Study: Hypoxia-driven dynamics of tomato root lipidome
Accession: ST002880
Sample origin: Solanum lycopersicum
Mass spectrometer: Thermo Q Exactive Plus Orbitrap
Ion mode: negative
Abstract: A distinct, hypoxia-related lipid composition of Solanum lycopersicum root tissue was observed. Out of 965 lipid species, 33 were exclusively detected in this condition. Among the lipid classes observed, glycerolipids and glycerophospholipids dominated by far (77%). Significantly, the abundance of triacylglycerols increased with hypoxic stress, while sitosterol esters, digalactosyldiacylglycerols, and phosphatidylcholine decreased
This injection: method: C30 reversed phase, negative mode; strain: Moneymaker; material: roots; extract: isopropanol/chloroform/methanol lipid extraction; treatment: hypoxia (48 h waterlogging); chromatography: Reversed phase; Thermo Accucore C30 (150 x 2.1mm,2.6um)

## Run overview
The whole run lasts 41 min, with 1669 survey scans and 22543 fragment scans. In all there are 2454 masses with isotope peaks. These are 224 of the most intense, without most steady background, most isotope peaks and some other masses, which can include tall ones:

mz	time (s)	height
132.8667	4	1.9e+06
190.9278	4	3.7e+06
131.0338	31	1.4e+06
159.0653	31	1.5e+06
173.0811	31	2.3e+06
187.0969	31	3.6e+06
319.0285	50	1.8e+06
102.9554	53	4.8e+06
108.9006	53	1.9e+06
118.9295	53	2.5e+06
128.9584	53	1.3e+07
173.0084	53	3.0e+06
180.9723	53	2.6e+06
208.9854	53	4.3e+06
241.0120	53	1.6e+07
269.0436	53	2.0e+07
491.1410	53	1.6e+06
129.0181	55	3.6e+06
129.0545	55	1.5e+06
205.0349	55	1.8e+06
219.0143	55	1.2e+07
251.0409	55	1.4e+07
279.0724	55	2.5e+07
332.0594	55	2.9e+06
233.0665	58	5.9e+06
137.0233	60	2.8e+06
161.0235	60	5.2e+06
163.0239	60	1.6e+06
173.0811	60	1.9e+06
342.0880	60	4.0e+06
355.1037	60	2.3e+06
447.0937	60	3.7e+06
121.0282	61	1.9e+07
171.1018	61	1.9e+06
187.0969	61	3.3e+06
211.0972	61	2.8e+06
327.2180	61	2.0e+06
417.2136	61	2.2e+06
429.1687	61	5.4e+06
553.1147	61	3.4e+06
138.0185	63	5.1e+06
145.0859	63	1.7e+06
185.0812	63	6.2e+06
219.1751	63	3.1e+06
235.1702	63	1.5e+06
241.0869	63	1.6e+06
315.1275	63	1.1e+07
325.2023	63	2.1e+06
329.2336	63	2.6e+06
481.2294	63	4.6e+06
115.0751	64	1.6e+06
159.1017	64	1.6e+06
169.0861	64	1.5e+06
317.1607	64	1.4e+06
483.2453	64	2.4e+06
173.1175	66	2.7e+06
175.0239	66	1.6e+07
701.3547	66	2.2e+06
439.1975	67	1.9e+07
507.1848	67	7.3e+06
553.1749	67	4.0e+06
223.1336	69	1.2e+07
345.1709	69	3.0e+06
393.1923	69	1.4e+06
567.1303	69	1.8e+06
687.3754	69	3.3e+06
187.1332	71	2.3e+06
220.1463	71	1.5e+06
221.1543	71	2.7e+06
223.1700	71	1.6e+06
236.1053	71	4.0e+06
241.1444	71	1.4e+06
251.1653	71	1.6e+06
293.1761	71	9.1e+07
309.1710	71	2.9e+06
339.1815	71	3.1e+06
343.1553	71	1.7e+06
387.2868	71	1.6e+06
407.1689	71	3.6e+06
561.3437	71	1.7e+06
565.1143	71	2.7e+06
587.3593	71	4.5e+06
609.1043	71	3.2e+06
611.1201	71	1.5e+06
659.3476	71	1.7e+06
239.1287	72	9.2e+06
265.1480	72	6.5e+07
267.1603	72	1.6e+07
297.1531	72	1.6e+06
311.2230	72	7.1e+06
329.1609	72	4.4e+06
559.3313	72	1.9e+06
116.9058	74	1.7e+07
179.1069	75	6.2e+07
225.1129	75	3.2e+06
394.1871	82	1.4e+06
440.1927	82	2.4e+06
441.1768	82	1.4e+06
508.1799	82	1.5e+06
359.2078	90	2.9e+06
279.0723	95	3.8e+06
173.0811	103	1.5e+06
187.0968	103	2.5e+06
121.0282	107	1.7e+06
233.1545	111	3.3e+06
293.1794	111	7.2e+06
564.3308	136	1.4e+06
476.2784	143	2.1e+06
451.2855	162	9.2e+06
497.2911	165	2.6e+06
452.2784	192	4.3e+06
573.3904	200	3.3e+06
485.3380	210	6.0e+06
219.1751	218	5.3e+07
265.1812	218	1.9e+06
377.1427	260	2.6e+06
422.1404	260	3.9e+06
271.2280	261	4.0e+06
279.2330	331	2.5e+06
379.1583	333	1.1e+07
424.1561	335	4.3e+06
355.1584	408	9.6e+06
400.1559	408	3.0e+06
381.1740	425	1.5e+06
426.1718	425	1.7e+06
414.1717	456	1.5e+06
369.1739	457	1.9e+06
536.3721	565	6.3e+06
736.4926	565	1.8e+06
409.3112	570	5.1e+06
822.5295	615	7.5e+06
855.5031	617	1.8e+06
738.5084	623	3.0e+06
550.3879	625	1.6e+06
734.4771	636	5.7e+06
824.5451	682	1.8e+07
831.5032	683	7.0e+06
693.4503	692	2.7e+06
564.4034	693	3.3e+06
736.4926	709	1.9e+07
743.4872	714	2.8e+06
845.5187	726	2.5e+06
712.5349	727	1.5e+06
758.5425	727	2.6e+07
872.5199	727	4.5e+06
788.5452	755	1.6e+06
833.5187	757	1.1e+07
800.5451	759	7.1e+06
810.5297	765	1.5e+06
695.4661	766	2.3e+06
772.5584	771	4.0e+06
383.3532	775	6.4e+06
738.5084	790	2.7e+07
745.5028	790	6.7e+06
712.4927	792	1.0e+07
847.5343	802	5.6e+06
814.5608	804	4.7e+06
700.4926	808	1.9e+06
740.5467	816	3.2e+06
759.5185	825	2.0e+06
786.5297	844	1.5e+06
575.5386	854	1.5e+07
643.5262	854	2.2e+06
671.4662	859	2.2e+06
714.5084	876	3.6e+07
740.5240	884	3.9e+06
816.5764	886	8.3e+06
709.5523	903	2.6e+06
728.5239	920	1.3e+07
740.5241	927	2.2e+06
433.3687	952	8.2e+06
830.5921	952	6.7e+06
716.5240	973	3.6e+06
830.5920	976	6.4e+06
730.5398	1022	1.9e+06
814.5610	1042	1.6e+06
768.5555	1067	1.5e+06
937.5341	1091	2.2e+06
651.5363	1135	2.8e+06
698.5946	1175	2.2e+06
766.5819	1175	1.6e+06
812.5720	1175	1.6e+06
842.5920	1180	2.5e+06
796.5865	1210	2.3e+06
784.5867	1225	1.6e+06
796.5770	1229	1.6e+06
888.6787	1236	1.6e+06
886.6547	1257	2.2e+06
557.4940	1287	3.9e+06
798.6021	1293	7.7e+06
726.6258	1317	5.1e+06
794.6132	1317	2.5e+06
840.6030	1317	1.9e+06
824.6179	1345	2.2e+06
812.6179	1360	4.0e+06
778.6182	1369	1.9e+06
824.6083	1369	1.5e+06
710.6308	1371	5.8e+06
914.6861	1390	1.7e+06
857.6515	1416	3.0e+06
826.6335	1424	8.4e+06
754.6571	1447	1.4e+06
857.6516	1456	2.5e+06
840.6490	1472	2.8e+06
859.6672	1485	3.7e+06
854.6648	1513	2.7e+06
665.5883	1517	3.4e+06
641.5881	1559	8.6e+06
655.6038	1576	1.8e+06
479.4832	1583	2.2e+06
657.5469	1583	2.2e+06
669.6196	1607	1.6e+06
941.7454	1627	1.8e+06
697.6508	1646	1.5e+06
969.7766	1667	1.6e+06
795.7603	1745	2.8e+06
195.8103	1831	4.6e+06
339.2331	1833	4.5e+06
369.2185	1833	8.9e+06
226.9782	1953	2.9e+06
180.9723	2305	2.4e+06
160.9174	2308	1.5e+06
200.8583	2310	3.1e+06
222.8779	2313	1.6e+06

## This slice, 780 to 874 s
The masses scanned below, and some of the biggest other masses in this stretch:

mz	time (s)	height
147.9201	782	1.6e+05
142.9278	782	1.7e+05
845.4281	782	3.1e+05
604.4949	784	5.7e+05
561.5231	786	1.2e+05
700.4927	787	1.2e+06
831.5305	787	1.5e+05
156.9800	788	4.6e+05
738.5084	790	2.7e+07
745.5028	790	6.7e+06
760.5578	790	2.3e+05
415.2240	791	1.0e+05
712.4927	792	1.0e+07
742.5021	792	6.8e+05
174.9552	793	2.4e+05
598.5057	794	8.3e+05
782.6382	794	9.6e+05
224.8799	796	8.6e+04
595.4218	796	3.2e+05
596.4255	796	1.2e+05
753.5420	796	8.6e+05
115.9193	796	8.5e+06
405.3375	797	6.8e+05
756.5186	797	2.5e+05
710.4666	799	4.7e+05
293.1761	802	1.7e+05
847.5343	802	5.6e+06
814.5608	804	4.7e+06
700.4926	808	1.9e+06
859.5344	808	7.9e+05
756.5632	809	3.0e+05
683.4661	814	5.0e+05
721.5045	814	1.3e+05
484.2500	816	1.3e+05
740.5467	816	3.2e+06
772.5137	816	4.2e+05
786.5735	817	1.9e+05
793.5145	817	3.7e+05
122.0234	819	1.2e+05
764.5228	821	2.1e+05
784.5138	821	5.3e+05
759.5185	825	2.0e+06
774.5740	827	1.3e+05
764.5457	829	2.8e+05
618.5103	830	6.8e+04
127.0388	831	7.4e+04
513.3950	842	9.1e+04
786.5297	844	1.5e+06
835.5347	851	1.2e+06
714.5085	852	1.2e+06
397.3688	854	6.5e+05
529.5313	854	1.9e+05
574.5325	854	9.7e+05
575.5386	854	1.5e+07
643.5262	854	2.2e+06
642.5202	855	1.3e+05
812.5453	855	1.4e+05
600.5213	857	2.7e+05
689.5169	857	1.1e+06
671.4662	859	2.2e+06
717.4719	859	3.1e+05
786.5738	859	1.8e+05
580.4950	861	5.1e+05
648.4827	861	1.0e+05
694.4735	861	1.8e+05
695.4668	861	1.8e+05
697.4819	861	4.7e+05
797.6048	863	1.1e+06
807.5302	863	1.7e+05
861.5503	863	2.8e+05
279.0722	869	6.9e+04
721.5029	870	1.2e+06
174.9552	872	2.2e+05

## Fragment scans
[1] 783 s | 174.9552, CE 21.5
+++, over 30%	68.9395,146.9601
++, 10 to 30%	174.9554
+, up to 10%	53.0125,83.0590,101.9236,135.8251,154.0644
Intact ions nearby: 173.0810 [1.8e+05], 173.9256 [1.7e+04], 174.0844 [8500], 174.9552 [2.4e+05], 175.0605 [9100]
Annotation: Likely inorganic or metal-containing ion. Confidence 0.65.

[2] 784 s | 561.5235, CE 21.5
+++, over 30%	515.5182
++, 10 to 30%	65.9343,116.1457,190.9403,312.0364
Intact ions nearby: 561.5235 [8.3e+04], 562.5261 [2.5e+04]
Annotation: Likely inorganic or metal-containing ion. Confidence 0.65.

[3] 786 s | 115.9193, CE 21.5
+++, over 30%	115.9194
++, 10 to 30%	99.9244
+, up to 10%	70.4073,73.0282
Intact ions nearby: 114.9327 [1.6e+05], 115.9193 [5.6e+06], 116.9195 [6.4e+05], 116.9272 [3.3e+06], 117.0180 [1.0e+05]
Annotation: Likely inorganic or metal-containing ion. A better scan would help confirm this. Confidence 0.78.

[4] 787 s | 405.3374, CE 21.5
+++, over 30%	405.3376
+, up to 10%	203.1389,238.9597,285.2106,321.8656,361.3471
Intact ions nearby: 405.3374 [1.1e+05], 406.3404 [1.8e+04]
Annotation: Tentative composition C26H45O3-. Confidence 0.90.
Assigned peaks: 405.3376 C26H45O3- precursor | 361.3471 C25H45O- loss of CO2

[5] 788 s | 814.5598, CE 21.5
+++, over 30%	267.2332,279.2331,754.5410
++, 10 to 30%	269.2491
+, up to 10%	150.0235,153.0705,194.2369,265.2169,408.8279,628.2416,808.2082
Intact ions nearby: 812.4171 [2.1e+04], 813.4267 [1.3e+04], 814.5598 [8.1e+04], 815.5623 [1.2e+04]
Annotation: Level 3: PC 17:1_18:2 | C43H80NO8P | [M+HCOO]-.
Assigned peaks: 754.5410 C42H77NO8P- loss of C2H4O2 | 279.2331 C18H31O2- | 269.2491 C17H33O2- | 267.2332 C17H31O2- | 265.2169 C17H29O2-

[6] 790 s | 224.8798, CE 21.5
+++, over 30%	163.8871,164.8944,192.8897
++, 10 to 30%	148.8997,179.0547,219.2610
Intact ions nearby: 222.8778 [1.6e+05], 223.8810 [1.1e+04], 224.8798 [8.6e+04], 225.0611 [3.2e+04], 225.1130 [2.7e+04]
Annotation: Likely inorganic or metal-containing ion. Confidence 0.80.

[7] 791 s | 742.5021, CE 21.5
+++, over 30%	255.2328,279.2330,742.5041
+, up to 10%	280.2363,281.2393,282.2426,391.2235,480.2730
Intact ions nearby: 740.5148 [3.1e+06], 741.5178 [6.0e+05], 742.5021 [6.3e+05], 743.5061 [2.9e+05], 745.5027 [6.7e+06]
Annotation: Likely formula C40H74NO9P ([M-H]-, ion C40H73NO9P-). Confidence 0.83.
Ranked candidates for C40H74NO9P [M-H]-: CCCCCC=CCC=CCCCCCCCC(=O)OC(COC(=O)CCCCCCCCCCCCCCC)COP(=O)(O)OCCNC=O (in silico) (0.16) | not listed (0.84)
Assigned peaks: 742.5041 C40H73NO9P- precursor | 480.2730 C22H43NO8P- | 279.2330 C18H31O2- | 255.2328 C16H31O2-

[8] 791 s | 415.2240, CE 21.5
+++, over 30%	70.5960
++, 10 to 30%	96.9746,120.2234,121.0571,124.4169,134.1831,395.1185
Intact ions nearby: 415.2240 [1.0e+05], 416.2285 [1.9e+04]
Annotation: Tentative composition C23H31N2O5-. A better scan would help confirm this. Much of the strong signal is not assigned to this ion.

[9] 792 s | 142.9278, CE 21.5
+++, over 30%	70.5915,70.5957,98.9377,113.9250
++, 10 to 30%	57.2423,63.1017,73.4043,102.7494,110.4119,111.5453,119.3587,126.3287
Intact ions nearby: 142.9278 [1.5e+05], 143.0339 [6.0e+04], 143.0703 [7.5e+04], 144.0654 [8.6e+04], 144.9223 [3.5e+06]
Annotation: Likely inorganic or metal-containing ion. A better scan would help confirm this. Confidence 0.78.

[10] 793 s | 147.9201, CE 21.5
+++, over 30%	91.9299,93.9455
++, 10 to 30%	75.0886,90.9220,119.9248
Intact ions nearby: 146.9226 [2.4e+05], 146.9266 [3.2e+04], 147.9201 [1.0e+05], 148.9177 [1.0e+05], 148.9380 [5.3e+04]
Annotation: Likely inorganic or metal-containing ion. Confidence 0.80.

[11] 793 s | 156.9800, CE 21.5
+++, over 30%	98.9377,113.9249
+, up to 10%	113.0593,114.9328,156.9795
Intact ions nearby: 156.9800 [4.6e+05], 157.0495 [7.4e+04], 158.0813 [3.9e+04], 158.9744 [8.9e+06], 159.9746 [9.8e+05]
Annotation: Likely inorganic or metal-containing ion. Confidence 0.80.

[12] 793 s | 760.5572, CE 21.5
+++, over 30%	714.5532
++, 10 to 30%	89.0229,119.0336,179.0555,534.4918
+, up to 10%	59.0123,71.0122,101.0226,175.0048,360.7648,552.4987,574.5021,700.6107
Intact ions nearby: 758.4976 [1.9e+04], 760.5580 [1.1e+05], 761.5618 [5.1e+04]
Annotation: Tentative composition C41H78NO11-. A better scan would help confirm this. Confidence 0.86.
Assigned peaks: 714.5532 C40H76NO9- loss of CH2O2 | 552.4987 C34H66NO4- | 179.0555 C6H11O6-

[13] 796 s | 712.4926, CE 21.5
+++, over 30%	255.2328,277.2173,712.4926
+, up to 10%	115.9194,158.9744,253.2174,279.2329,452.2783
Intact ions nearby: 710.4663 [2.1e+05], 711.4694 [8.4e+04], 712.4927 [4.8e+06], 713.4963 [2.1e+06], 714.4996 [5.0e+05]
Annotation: Lipid: PE 16:0_18:3 (C39H72NO8P, [M-H]-).
Assigned peaks: 712.4926 C39H71NO8P- precursor | 452.2783 C21H43NO7P- | 279.2329 C18H31O2- | 277.2173 C18H29O2- | 255.2328 C16H31O2-

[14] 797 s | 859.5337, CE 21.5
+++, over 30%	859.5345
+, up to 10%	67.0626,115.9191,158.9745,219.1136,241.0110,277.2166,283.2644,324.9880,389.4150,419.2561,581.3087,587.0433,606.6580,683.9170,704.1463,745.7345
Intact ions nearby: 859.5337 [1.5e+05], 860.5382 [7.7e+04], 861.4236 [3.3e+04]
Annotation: [M-H]- of PI 18:0_18:3, C45H81O13P (rule-based lipid annotation). Double-bond positions are not determined.
Assigned peaks: 859.5345 C45H80O13P- precursor | 581.3087 C27H50O11P- | 419.2561 C21H40O6P- | 389.4150 C28H53- | 283.2644 C18H35O2- | 277.2166 C18H29O2- | 241.0110 C6H10O8P-

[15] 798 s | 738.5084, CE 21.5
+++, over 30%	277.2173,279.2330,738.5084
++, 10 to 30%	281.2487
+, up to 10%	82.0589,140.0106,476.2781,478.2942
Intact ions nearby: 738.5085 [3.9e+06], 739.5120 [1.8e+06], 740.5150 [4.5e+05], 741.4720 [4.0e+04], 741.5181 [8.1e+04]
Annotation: [M-H]- of PE 18:2_18:2, C41H74NO8P (rule-based lipid annotation). Chain lengths come from the fragments; sn-positions and double-bond positions are open.
Assigned peaks: 738.5084 C41H73NO8P- precursor | 476.2781 C23H43NO7P- | 281.2487 C18H33O2- | 279.2330 C18H31O2- | 277.2173 C18H29O2-

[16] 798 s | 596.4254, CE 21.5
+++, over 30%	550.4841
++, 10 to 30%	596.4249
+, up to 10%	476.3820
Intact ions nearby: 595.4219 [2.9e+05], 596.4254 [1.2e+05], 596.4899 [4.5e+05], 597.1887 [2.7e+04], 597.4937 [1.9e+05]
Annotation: Tentative composition C34H59O8-. The selected precursor is its M+1 isotope peak. The spectrum may be mixed.

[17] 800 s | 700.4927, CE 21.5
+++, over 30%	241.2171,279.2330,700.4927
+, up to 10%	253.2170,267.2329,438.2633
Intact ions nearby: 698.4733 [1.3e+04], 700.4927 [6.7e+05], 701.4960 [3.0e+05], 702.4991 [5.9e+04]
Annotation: Lipid: PE 15:0_18:2 (C38H72NO8P, [M-H]-). Chain lengths come from the fragments; sn-positions and double-bond positions are open.
Assigned peaks: 700.4927 C38H71NO8P- precursor | 438.2633 C20H41NO7P- | 279.2330 C18H31O2- | 267.2329 C17H31O2- | 241.2171 C15H29O2-

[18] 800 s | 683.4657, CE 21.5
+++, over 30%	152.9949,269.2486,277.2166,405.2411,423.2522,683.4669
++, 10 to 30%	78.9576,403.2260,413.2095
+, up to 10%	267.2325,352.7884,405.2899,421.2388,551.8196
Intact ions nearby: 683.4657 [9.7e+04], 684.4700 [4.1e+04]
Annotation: PA 17:0_18:3, C38H69O8P, [M-H]-; phosphatidic acid by its class-specific fragments.
Assigned peaks: 683.4669 C38H68O8P- precursor | 423.2522 C20H40O7P- | 413.2095 C21H34O6P- | 405.2411 C20H38O6P- | 403.2260 C20H36O6P- | 277.2166 C18H29O2- | 269.2486 C17H33O2- | 267.2325 C17H31O2- | 152.9949 C3H6O5P-

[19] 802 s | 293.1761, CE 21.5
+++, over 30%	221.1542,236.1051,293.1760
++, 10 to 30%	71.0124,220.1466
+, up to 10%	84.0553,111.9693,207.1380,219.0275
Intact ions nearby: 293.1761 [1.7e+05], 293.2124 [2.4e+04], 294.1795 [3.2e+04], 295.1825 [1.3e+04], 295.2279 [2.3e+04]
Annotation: Likely formula C17H26O4 ([M-H]-, ion C17H25O4-). Confidence 0.99.
Ranked candidates for C17H26O4 [M-H]-: CC(C)(C)C1=CC(O)(CCC(=O)O)C=C(C(C)(C)C)C1=O (0.37) | CCOC(=O)C1=CC(O)(C(C)(C)C)C(=O)C(C(C)(C)C)=C1 (0.04) | (3,5-ditert-butyl-4-hydroxyphenyl) 3-hydroxypropanoate, CC(C)(C)c1cc(OC(=O)CCO)cc(C(C)(C)C)c1O (0.04) | not listed (0.55)
Assigned peaks: 293.1760 C17H25O4- precursor | 236.1051 C13H16O4-• | 221.1542 C14H21O2- loss of C3H4O2 | 220.1466 C14H20O2-• | 207.1380 C13H19O2- loss of C4H6O2

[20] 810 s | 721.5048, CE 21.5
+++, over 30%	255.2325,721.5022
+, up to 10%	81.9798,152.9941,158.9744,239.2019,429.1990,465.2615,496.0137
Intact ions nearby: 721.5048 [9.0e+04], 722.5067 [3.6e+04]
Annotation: Likely formula C38H75O10P ([M-H]-, ion C38H74O10P-). Confidence 0.94.
Assigned peaks: 721.5022 C38H74O10P- precursor | 465.2615 C22H42O8P- | 255.2325 C16H31O2- | 239.2019 C15H27O2-

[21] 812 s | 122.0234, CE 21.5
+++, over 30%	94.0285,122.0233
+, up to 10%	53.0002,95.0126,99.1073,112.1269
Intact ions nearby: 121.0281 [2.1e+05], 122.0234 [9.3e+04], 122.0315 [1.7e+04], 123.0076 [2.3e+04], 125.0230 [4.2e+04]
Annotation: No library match. No confident formula. Precursor loses HCN to 95.0126, CO to 94.0285.

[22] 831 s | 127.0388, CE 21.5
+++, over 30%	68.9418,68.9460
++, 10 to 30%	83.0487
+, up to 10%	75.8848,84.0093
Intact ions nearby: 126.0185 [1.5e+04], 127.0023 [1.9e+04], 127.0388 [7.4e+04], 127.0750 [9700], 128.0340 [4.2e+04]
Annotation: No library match. No confident formula. Precursor loses CO2 to 83.0487.

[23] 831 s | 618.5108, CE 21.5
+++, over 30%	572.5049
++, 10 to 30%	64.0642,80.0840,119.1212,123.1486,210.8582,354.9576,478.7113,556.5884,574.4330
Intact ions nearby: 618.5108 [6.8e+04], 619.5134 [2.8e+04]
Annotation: Tentative composition C38H68NO5-.

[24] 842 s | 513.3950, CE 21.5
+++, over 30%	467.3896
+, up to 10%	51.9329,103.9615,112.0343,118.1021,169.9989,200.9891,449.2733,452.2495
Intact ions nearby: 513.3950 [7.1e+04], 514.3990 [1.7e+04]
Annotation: Tentative composition C33H53O4-. Confidence 0.88.
Assigned peaks: 467.3896 C32H51O2- loss of CH2O2

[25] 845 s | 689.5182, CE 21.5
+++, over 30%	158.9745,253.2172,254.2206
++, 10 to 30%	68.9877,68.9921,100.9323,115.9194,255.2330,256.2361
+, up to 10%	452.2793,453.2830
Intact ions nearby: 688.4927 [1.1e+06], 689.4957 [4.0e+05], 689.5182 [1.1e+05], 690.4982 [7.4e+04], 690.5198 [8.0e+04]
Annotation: Likely inorganic or metal-containing ion. A better scan would help confirm this. Confidence 0.78. The spectrum may be mixed.

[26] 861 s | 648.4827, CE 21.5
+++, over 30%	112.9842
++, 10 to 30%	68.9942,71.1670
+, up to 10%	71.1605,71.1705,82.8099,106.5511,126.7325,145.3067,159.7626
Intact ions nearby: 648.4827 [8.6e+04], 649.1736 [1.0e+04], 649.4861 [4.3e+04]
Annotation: Tentative composition C36H67NNaO7-. Another ion of the same compound would help confirm this.

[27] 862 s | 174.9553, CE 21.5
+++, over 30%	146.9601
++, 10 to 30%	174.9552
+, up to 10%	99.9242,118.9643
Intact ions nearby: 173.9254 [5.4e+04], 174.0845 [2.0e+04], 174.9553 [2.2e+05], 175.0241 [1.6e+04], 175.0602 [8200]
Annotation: Likely inorganic or metal-containing ion. Confidence 0.80.

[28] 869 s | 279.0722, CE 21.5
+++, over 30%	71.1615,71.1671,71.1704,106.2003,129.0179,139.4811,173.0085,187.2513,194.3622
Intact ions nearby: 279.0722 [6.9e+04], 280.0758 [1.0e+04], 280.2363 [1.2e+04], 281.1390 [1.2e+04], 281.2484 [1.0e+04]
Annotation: Tentative composition C10H15O9-. A better scan would help confirm this.

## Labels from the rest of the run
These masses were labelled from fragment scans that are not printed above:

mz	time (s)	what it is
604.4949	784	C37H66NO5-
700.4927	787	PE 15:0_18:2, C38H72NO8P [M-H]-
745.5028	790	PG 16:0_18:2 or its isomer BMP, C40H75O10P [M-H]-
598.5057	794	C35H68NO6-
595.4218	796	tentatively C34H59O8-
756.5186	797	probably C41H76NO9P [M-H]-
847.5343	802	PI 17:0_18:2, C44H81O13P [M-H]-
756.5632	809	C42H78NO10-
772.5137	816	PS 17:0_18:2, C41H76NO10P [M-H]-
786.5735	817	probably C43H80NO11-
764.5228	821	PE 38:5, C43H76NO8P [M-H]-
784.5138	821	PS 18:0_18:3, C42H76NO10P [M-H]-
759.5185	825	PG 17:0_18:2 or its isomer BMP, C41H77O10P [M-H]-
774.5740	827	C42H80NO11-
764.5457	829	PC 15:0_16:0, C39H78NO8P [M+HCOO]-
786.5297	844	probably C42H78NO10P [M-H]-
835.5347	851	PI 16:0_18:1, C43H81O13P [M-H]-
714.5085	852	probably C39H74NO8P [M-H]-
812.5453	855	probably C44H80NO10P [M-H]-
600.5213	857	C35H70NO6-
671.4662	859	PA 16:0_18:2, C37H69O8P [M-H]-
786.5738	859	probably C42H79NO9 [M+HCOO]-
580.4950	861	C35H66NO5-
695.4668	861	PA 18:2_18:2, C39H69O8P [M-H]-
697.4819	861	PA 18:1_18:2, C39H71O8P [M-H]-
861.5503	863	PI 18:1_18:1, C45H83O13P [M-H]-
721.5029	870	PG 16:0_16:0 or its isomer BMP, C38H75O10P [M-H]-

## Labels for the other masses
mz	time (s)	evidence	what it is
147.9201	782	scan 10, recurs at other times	probably an inorganic or metal-containing ion (perhaps background, or a peak's tail)
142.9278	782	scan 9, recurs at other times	probably an inorganic or metal-containing ion (perhaps background, or a peak's tail)
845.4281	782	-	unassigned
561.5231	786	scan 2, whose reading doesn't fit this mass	unassigned
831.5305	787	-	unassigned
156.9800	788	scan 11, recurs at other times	probably an inorganic or metal-containing ion (perhaps background, or a peak's tail)
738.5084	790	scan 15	PE 18:2_18:2, C41H74NO8P [M-H]-
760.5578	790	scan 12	tentatively C41H78NO11-
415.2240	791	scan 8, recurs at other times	tentatively C23H31N2O5- (the spectrum may be mixed) (perhaps background, or a peak's tail)
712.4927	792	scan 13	PE 16:0_18:3, C39H72NO8P [M-H]-
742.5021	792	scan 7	probably C40H74NO9P [M-H]-
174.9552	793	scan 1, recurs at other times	probably an inorganic or metal-containing ion (perhaps background, or a peak's tail)
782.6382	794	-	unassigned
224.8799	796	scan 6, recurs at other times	probably an inorganic or metal-containing ion (perhaps background, or a peak's tail)
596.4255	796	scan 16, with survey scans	probably an isotope peak of 595.4218
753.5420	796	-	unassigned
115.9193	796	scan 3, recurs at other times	probably an inorganic or metal-containing ion (perhaps background, or a peak's tail)
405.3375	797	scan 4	tentatively C26H45O3-
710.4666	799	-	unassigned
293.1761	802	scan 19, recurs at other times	probably C17H26O4 [M-H]- (perhaps background, or a peak's tail)
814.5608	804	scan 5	PC 17:1_18:2, C43H80NO8P [M+HCOO]-
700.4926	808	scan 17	PE 15:0_18:2, C38H72NO8P [M-H]-
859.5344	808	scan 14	PI 18:0_18:3, C45H81O13P [M-H]-
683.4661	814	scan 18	PA 17:0_18:3, C38H69O8P [M-H]-
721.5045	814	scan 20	probably C38H75O10P [M-H]-
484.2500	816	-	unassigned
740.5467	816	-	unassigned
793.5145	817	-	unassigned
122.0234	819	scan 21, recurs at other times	unassigned (perhaps background, or a peak's tail)
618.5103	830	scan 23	tentatively C38H68NO5-
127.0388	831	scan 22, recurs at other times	unassigned (perhaps background, or a peak's tail)
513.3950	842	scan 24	tentatively C33H53O4-
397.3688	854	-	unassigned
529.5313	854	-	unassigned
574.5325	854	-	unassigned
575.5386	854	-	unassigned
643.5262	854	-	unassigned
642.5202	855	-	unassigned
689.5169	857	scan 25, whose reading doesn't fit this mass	unassigned
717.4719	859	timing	probably [M+HCOO]- of the molecule that gives 671.4662 (PA 16:0_18:2)
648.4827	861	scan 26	tentatively C36H67NNaO7-
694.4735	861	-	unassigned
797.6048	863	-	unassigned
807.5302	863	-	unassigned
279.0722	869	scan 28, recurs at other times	tentatively C10H15O9- (perhaps background, or a peak's tail)
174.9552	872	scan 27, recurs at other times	probably an inorganic or metal-containing ion (perhaps background, or a peak's tail)

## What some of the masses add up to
- At 859 s, 2 masses probably come from one molecule, PA 16:0_18:2 (C37H69O8P): 671.4662 [M-H]- and 717.4719 [M+HCOO]-.